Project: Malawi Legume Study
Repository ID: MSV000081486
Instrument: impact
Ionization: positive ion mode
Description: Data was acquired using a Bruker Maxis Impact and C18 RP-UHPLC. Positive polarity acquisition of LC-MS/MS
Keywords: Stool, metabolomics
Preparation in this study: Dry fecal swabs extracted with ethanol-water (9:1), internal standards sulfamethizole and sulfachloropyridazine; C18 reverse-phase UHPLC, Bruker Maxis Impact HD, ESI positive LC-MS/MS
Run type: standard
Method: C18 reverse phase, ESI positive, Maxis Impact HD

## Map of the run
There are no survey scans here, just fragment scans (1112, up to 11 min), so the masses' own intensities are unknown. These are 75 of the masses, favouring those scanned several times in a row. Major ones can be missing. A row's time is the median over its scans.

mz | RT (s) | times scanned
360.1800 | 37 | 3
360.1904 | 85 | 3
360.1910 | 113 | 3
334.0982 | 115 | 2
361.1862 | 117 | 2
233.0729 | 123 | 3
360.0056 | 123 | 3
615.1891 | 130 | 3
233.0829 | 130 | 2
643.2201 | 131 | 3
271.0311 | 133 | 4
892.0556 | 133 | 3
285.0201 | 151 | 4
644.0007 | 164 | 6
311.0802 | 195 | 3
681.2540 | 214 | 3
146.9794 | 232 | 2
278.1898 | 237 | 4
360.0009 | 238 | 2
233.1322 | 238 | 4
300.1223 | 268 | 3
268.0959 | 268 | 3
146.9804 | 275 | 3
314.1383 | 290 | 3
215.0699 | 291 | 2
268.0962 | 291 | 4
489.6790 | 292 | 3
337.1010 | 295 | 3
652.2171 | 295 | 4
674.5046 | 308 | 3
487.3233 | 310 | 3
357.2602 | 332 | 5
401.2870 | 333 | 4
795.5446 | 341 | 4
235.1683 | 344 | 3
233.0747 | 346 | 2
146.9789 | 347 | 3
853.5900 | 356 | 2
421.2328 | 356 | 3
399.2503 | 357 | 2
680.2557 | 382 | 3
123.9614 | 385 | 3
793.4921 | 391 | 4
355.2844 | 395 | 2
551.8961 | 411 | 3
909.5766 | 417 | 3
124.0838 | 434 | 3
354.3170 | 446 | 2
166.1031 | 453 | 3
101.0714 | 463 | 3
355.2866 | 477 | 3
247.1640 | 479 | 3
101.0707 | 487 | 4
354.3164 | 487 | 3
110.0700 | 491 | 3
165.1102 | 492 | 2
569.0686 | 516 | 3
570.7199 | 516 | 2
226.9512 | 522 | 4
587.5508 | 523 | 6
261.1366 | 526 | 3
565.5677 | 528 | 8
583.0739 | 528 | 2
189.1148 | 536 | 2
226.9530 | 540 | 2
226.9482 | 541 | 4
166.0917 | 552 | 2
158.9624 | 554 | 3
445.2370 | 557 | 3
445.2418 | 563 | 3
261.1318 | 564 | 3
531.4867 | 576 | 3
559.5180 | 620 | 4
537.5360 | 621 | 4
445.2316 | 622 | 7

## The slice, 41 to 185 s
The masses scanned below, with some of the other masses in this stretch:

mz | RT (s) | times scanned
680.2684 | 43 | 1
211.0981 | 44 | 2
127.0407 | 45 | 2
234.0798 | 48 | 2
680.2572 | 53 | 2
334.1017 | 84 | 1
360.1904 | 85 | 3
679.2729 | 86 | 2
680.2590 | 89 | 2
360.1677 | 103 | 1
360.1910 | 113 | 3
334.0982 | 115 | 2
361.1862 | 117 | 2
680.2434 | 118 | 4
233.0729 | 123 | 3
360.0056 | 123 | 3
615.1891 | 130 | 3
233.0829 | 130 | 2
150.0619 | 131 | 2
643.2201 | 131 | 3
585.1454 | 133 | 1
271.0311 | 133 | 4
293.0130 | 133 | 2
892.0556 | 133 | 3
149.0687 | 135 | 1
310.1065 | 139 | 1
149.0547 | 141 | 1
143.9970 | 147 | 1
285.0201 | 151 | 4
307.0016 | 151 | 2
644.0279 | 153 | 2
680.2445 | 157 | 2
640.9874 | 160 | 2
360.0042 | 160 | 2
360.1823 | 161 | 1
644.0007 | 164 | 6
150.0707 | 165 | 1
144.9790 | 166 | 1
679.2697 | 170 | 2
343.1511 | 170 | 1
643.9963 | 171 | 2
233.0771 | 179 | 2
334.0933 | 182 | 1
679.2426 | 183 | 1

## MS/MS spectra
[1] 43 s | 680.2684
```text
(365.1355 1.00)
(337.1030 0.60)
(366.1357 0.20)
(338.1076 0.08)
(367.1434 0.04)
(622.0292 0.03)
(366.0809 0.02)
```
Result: Ranked ion formulas (unconfirmed): C36H42NO12+ 0.11. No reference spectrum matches.

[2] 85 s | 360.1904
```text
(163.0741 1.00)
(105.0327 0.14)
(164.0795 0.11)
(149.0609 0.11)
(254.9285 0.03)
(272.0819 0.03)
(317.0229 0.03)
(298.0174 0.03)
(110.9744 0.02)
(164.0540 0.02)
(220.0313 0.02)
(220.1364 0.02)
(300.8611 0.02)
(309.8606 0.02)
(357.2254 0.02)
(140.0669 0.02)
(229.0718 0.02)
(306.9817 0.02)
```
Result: Ion formula probably C19H26N3O4+. A better scan would help confirm this.
Assigned peaks:
- 105.0327 C7H5O+
- 149.0609 C9H9O2+

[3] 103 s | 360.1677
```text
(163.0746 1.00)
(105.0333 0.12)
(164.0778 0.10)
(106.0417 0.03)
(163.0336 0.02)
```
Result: No formula scored well. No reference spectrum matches.

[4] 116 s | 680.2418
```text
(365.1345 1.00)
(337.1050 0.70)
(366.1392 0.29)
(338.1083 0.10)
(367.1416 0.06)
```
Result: Ranked ion formulas (unconfirmed): C28H42NO18+ 0.40. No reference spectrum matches.

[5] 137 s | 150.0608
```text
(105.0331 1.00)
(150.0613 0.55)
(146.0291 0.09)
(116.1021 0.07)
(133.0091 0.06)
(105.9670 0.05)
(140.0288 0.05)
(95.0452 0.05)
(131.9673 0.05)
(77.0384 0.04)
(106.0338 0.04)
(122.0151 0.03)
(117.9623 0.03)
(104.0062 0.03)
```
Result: Ion formula probably C7H10NaO2+. What was isolated is the M+1 isotope of that ion.

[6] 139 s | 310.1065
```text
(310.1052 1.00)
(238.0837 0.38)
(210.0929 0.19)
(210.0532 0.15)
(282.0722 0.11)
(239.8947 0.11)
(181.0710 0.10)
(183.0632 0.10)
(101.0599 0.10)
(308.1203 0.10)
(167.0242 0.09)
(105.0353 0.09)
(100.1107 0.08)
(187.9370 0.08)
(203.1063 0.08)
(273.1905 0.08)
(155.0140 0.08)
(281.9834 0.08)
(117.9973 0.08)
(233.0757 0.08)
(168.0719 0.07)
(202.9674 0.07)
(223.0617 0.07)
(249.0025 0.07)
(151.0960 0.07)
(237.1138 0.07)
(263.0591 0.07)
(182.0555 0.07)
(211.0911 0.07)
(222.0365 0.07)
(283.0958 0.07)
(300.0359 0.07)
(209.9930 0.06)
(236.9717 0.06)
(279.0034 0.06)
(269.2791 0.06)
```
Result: Ion formula probably C18H16NO4+. A better scan would help confirm this.

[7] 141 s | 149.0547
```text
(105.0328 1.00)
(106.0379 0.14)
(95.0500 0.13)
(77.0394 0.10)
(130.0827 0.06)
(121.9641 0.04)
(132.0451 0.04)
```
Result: No formula scored well. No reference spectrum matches.

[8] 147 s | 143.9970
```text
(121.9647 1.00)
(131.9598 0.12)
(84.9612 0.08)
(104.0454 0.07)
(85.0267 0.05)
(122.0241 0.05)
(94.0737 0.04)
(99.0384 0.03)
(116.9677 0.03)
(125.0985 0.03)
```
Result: Likely inorganic or metal-containing ion.

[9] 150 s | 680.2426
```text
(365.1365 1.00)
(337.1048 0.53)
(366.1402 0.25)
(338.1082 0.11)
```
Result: Ranked ion formulas (unconfirmed): C28H42NO18+ 0.24. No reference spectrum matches.

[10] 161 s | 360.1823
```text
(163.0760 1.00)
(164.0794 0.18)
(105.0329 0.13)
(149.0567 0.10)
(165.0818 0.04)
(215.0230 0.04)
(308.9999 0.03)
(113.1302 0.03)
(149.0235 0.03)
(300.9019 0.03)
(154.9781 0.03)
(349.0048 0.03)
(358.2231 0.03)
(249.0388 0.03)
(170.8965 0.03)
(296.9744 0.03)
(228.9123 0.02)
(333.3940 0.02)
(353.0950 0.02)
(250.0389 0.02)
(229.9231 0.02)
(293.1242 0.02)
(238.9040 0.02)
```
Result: Ion formula probably C20H26NO5+. A better scan would help confirm this.
Assigned peaks:
- 105.0329 C7H5O+
- 163.0760 C10H11O2+

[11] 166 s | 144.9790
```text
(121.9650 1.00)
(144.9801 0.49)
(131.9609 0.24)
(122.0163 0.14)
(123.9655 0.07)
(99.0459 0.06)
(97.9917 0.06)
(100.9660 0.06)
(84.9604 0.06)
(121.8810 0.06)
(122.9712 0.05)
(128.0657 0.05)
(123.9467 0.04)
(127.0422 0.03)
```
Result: Likely inorganic or metal-containing ion.

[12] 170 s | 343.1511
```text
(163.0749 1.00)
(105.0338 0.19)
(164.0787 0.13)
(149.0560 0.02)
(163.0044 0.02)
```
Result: Ranked ion formulas (unconfirmed): C15H23N2O7+ 0.12. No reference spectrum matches.

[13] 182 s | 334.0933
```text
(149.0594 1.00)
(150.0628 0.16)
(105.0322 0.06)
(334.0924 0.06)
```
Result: No formula scored well. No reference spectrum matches.

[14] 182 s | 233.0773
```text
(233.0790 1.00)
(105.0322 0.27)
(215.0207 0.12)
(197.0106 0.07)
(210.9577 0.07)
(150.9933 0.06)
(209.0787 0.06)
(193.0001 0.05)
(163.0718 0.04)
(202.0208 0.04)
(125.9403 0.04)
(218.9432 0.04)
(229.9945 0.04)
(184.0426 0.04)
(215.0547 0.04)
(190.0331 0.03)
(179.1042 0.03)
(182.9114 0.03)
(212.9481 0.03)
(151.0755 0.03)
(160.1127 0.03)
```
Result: Ion formula probably C11H14NaO4+. Another ion of the same compound would help confirm this.

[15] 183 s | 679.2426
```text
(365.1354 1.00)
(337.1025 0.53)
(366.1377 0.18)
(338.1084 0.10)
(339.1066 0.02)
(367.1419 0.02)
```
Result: Ranked ion formulas (unconfirmed): C29H43O18+ 0.34. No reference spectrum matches.

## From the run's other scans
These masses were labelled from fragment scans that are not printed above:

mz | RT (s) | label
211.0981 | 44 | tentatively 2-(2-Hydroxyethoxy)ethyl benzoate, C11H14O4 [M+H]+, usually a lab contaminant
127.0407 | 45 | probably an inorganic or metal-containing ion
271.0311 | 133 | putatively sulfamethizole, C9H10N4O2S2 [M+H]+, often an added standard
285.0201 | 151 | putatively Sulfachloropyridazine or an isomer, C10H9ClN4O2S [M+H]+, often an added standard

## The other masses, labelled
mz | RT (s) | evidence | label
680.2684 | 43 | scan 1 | unassigned
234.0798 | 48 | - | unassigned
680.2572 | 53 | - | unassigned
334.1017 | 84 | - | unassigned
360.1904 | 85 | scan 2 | tentatively C19H26N3O4+
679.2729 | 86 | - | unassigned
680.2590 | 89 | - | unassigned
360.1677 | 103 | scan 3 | unassigned
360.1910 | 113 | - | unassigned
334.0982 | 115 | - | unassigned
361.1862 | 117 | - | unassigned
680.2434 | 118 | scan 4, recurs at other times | unassigned (perhaps background, or a peak's tail)
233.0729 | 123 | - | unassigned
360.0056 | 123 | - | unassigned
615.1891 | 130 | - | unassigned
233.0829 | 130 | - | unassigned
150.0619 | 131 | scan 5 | perhaps an isotope peak of C7H10NaO2+
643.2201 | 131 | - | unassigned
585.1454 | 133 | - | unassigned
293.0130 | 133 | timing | probably [M+Na]+ of the molecule that gives 271.0311 (putatively sulfamethizole), often an added standard
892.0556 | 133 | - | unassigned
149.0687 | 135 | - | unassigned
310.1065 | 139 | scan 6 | tentatively C18H16NO4+
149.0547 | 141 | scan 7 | unassigned
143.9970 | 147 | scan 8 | probably an inorganic or metal-containing ion
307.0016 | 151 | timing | probably [M+Na]+ of the molecule that gives 285.0201 (putatively Sulfachloropyridazine or an isomer), often an added standard
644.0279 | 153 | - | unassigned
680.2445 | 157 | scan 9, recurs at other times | unassigned (perhaps background, or a peak's tail)
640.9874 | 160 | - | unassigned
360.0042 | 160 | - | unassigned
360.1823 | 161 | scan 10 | tentatively C20H26NO5+
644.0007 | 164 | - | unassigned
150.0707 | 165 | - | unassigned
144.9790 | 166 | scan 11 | probably an inorganic or metal-containing ion
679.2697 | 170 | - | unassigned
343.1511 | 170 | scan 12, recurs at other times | unassigned (perhaps background, or a peak's tail)
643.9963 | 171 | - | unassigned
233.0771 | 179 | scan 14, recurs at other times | tentatively C11H14NaO4+ (perhaps background, or a peak's tail)
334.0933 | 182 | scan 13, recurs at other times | unassigned (perhaps background, or a peak's tail)
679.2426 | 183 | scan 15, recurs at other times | unassigned (perhaps background, or a peak's tail)

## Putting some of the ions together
- At 133 s, 2 masses probably come from one molecule, putatively sulfamethizole (C9H10N4O2S2), often an added standard: 271.0311 [M+H]+ and 293.0130 [M+Na]+.
- At 151 s, 2 masses probably come from one molecule, putatively Sulfachloropyridazine or an isomer (C10H9ClN4O2S), often an added standard: 285.0201 [M+H]+ and 307.0016 [M+Na]+.